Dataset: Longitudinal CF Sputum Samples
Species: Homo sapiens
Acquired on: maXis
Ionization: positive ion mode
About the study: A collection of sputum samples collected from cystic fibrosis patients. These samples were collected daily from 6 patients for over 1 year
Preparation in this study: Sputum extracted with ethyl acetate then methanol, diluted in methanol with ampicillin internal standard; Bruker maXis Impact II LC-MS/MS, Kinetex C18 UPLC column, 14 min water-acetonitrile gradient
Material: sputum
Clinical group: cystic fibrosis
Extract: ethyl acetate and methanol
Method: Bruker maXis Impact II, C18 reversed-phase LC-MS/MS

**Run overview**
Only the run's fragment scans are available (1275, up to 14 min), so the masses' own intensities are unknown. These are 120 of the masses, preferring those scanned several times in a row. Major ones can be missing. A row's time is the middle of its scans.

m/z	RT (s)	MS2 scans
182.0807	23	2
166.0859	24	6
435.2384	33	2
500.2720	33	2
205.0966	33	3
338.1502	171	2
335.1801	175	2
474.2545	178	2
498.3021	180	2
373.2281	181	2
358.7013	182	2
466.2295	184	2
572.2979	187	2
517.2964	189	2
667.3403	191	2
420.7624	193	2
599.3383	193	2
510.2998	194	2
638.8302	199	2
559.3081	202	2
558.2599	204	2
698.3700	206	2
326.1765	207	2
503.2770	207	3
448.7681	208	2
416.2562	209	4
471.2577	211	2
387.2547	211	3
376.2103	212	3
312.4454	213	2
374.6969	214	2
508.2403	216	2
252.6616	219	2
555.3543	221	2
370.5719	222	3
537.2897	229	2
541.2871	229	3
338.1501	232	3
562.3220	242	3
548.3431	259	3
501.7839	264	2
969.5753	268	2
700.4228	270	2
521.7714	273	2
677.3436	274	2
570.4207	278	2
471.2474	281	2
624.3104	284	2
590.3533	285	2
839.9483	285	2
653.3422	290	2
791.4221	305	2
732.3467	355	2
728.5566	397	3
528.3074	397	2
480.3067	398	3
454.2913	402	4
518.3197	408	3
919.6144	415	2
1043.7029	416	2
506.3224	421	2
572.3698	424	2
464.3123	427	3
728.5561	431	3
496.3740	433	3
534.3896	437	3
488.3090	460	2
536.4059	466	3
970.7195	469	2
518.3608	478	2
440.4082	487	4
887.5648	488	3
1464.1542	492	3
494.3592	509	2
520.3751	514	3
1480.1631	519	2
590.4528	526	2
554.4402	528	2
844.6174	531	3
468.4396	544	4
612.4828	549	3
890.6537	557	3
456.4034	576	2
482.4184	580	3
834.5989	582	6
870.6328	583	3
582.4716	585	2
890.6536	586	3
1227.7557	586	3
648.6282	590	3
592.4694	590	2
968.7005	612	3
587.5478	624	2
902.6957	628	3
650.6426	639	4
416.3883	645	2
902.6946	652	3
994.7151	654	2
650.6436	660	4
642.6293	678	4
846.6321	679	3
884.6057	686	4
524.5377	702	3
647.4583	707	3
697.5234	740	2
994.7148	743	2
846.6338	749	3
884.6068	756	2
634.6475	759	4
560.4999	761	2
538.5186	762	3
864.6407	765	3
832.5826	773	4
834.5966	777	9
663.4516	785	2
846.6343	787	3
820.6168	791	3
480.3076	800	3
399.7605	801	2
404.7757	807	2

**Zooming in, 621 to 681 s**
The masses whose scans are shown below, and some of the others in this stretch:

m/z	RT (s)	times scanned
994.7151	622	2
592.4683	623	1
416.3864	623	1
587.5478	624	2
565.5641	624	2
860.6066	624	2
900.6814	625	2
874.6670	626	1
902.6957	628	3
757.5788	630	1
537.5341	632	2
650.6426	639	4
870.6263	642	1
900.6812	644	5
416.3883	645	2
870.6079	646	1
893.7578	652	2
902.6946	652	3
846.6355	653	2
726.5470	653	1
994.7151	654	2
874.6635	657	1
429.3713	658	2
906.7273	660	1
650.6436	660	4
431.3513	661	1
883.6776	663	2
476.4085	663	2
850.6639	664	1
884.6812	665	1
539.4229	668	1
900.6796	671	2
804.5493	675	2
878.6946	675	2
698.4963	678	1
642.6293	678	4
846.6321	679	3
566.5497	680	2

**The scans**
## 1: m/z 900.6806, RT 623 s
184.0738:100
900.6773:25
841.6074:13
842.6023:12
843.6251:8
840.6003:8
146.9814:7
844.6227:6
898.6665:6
Tentatively the lipid PC O-46:8 (C54H94NO7P, [M+H]+). A better scan would help confirm this.
Peak assignments:
  m/z 841.6074 C51H86O7P+ (loss of C3H9N)
  m/z 842.6023 C50H85NO7P+ (loss of C4H10)
  m/z 843.6251 C51H88O7P+ (loss of C3H7N)
  m/z 844.6227 C50H87NO7P+ (loss of C4H8)
  m/z 900.6773 C54H95NO7P+ precursor

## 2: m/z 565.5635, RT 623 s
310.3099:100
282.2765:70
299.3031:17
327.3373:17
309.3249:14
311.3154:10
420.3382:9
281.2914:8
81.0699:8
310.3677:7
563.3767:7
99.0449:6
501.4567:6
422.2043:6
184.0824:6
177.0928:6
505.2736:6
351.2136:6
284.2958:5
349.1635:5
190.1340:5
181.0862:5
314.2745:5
Likely N-[2-(hexadecanoylamino)ethyl]octadecanamide, CCCCCCCCCCCCCCCCCC(=O)NCCNC(=O)CCCCCCCCCCCCCCC or a close isomer (C36H72N2O2, [M+H]+). Class: Fatty Acyls. A better scan would help confirm this.
Peak assignments:
  m/z 81.0699 C6H9+
  m/z 309.3249 C20H41N2+
  m/z 310.3099 C20H40NO+
  m/z 327.3373 C20H43N2O+

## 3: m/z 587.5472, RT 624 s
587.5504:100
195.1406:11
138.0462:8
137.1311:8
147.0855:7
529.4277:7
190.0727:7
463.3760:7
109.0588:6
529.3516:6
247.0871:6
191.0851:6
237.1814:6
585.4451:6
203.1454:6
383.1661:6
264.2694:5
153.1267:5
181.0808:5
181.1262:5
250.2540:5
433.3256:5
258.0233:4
Elutes with scan 2, and together they fit one molecule, C36H72N2O2, as [M+H]+ there and [M+Na]+ here. So this ion is probably C36H72N2NaO2+.

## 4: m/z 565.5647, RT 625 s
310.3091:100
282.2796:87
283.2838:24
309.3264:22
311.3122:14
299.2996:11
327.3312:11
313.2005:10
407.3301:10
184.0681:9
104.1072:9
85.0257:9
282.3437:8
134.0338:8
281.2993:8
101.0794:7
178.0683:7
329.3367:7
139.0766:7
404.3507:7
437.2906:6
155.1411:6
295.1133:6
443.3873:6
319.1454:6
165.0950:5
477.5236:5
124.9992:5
Ion formula probably C36H73N2O2+.
Peak assignments:
  m/z 104.1072 C5H14NO+
  m/z 282.2796 C18H36NO+
  m/z 309.3264 C20H41N2+
  m/z 310.3091 C20H40NO+
Candidates for C36H72N2O2 [M+H]+, with the chance of each:
  N-[2-(hexadecanoylamino)ethyl]octadecanamide, CCCCCCCCCCCCCCCCCC(=O)NCCNC(=O)CCCCCCCCCCCCCCC: 0.19
  N-[4-(hexadecanoylamino)butyl]hexadecanamide, CCCCCCCCCCCCCCCC(=O)NCCCCNC(=O)CCCCCCCCCCCCCCC: 0.09
  something else: 0.72

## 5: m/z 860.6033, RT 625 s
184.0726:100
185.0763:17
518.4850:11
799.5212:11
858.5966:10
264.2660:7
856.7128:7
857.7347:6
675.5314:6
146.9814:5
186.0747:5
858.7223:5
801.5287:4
Tentatively the lipid PC 42:8 (C50H84NO8P, [M+H]+). The selected precursor is its M+2 isotope peak.

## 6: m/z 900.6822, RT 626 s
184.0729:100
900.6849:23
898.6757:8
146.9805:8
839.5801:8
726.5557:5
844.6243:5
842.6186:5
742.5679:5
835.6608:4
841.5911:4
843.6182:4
Probably PC O-46:8, C54H94NO7P, as [M+H]+.
Peak assignments:
  m/z 726.5557 C45H77NO4P+
  m/z 900.6849 C54H95NO7P+ precursor

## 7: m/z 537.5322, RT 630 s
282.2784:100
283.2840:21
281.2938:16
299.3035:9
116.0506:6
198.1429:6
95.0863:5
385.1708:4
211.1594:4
Tentatively N-[2-(hexadecanoylamino)ethyl]hexadecanamide, CCCCCCCCCCCCCCCC(=O)NCCNC(=O)CCCCCCCCCCCCCCC or a related isomer (C34H68N2O2, [M+H]+). A better scan would help confirm this.
Peak assignments:
  m/z 95.0863 C7H11+
  m/z 281.2938 C18H37N2+
  m/z 282.2784 C18H36NO+

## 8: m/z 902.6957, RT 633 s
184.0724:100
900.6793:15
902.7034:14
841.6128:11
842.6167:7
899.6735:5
Ion formula probably C54H97NO7P+.

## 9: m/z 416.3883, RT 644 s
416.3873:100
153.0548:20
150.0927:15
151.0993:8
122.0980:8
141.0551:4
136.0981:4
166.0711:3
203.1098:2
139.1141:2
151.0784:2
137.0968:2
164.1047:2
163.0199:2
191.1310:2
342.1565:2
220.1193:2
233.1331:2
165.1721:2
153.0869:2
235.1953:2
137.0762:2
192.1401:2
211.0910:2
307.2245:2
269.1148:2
Ion formula probably C28H50NO+. A better scan would help confirm this.

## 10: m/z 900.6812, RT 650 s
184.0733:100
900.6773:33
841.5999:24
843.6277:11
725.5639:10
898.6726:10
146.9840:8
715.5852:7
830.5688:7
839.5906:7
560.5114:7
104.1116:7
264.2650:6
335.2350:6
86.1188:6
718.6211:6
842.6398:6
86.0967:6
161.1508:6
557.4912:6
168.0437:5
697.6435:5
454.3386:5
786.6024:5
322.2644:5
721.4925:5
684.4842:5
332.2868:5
Ion formula probably C54H95NO7P+. Class: Glycerophospholipids.
Peak assignments:
  m/z 86.0967 C5H12N+
  m/z 146.9840 C4H4O4P+
  m/z 168.0437 C11H6NO+
  m/z 557.4912 C37H65O3+
  m/z 725.5639 C46H78O4P+
  m/z 842.6398 C51H89NO6P+ (loss of C3H6O)

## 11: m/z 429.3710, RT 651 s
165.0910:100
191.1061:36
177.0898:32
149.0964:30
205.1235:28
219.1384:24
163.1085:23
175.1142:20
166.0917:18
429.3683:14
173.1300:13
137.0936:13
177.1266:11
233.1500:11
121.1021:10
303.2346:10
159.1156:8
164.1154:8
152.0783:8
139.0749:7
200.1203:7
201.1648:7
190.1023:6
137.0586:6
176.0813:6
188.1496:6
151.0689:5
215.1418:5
Ion formula C29H49O2+; adduct and structure open. A better scan would help confirm this.
Peak assignments:
  m/z 137.0586 C8H9O2+
  m/z 139.0749 C8H11O2+
  m/z 149.0964 C10H13O+
  m/z 159.1156 C12H15+
  m/z 165.0910 C10H13O2+
  m/z 177.0898 C11H13O2+
  m/z 177.1266 C12H17O+
  m/z 191.1061 C12H15O2+
  m/z 215.1418 C15H19O+
  m/z 219.1384 C14H19O2+
  m/z 429.3683 C29H49O2+ precursor

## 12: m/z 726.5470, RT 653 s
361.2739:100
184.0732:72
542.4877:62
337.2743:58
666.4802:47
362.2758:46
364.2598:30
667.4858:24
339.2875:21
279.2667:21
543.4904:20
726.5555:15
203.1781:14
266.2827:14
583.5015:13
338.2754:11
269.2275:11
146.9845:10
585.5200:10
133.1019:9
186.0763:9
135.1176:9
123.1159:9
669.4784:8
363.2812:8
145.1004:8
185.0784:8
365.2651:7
By mass alone: 145.1004 C11H13+, 123.1159 C9H15+. No formula scored well. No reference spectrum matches.

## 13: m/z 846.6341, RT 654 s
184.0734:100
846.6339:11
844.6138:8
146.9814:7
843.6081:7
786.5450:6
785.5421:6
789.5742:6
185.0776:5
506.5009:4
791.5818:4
Tentatively the lipid PC O-42:7 (C50H88NO7P, [M+H]+). A better scan would help confirm this.
Peak assignments:
  m/z 789.5742 C47H82O7P+ (loss of C3H7N)
  m/z 846.6339 C50H89NO7P+ precursor

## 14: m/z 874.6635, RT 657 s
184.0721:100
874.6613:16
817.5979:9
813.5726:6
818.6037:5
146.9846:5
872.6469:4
Tentatively the lipid PC O-44:7 (C52H92NO7P, [M+H]+). A better scan would help confirm this.
Peak assignments:
  m/z 146.9846 C4H4O4P+
  m/z 818.6037 C48H85NO7P+ (loss of C4H8)
  m/z 874.6613 C52H93NO7P+ precursor

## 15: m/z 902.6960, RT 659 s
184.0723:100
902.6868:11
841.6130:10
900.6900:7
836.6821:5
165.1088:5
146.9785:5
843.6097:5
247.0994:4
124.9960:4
Probably PC O-46:7, C54H96NO7P, as [M+H]+.

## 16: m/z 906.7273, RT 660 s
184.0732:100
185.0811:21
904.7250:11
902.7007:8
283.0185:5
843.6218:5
Ion C54H101NO7P+, likely [M+H]+ of C54H100NO7P; structure open. Class: Glycerophospholipids.
Peak assignments:
  m/z 185.0811 C9H13O4+

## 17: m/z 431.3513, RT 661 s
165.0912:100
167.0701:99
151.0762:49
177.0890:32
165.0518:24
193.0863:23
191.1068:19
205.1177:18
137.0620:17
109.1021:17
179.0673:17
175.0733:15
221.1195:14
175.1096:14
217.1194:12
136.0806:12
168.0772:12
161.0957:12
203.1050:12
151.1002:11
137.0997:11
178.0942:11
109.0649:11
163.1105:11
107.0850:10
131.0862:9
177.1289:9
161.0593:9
Ion formula probably C28H47O3+. A better scan would help confirm this.
Peak assignments:
  m/z 107.0850 C8H11+
  m/z 109.0649 C7H9O+
  m/z 161.0593 C10H9O2+
  m/z 161.0957 C11H13O+
  m/z 163.1105 C11H15O+
  m/z 165.0912 C10H13O2+
  m/z 167.0701 C9H11O3+
  m/z 168.0772 C9H12O3+•
  m/z 191.1068 C12H15O2+
  m/z 193.0863 C11H13O3+

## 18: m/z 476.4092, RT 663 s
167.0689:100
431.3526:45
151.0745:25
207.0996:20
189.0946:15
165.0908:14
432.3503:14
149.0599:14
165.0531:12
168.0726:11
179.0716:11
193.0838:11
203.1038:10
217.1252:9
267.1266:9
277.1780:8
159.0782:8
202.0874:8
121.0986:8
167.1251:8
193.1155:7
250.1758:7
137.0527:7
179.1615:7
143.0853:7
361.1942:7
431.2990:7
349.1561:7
Ion formula probably C30H54NO3+.
Peak assignments:
  m/z 143.0853 C11H11+
  m/z 149.0599 C9H9O2+
  m/z 151.0745 C9H11O2+
  m/z 165.0908 C10H13O2+
  m/z 167.0689 C9H11O3+
  m/z 277.1780 C17H25O3+
  m/z 431.3526 C28H47O3+ (loss of C2H7N)

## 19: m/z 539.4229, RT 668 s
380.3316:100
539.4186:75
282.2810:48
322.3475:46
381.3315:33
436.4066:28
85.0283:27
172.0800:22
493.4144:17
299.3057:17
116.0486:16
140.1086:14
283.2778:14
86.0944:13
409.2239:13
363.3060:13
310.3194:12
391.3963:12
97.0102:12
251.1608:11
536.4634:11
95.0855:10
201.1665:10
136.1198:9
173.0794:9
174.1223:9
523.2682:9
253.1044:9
By mass alone: 116.0486 C8H6N+, 95.0855 C7H11+, 85.0283 C4H5O2+. No formula scored well. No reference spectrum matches.

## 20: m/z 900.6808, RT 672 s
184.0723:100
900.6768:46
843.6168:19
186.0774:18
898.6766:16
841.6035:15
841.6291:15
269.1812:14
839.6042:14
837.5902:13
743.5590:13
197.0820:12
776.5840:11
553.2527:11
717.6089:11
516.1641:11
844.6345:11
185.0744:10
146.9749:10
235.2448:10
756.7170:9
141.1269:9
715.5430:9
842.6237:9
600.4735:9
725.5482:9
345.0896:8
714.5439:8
Ion formula probably C52H96NNaO7P+. Another ion of the same compound would help confirm this.
Peak assignments:
  m/z 141.1269 C9H17O+
  m/z 197.0820 C13H11NO+•
  m/z 714.5439 C40H77NO7P+
  m/z 715.5430 C44H76O5P+
  m/z 725.5482 C42H78O7P+
  m/z 743.5590 C43H79NNaO5P+•
  m/z 841.6035 C49H87NaO7P+ (loss of C3H9N)
  m/z 841.6291 C49H89NNaO6P+•
  m/z 900.6768 C52H96NNaO7P+ precursor

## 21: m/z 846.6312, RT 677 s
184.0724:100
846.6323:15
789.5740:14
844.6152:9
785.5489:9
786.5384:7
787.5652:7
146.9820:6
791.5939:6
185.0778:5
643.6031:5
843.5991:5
Tentatively the lipid PC O-42:7 (C50H88NO7P, [M+H]+). A better scan would help confirm this.
Peak assignments:
  m/z 789.5740 C47H82O7P+ (loss of C3H7N)
  m/z 791.5939 C47H84O7P+ (loss of C3H5N)
  m/z 846.6323 C50H89NO7P+ precursor

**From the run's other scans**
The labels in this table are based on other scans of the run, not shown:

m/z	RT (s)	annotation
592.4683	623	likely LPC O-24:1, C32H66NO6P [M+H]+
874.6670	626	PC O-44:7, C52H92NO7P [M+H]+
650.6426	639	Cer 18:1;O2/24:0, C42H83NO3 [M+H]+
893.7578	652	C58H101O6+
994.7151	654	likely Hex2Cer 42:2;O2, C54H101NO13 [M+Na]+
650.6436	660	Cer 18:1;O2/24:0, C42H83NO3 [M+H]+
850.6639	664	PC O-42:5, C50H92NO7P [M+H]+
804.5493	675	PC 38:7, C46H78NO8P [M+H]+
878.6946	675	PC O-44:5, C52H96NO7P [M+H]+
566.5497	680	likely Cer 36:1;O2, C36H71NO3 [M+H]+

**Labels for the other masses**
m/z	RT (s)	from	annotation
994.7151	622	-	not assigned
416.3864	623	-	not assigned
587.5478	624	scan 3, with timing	probably [M+Na]+ of the molecule that gives 565.5641 (likely N-[2-(hexadecanoylamino)ethyl]octadecanamide or an isomer), usually a lab contaminant
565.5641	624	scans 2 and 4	likely N-[2-(hexadecanoylamino)ethyl]octadecanamide or an isomer, C36H72N2O2 [M+H]+, usually a lab contaminant
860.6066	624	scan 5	perhaps an isotope peak of C50H85NO8P+
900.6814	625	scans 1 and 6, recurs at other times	likely PC O-46:8, C54H94NO7P [M+H]+ (perhaps background, or a peak's tail)
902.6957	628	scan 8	tentatively C54H97NO7P+
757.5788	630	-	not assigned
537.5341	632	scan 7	tentatively N-[2-(hexadecanoylamino)ethyl]hexadecanamide or an isomer, C34H68N2O2 [M+H]+, usually a lab contaminant
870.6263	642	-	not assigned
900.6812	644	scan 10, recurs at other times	tentatively C54H95NO7P+ (perhaps background, or a peak's tail)
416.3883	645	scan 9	tentatively C28H50NO+
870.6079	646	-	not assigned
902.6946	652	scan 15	likely PC O-46:7, C54H96NO7P [M+H]+
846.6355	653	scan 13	tentatively PC O-42:7, C50H88NO7P [M+H]+
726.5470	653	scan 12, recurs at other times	not assigned (perhaps background, or a peak's tail)
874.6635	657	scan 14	tentatively PC O-44:7, C52H92NO7P [M+H]+
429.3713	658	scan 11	probably C29H49O2+
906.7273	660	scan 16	probably C54H100NO7P [M+H]+
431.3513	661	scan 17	tentatively C28H47O3+
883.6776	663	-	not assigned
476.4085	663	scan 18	tentatively C30H54NO3+
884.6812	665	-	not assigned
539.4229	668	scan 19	not assigned
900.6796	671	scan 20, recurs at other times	tentatively C52H96NNaO7P+ (perhaps background, or a peak's tail)
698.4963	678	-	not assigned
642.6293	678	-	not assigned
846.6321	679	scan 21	tentatively PC O-42:7, C50H88NO7P [M+H]+

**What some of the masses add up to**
- At 624 s, 2 masses probably come from one molecule, likely N-[2-(hexadecanoylamino)ethyl]octadecanamide or an isomer (C36H72N2O2), usually a lab contaminant: 565.5641 [M+H]+ and 587.5478 [M+Na]+.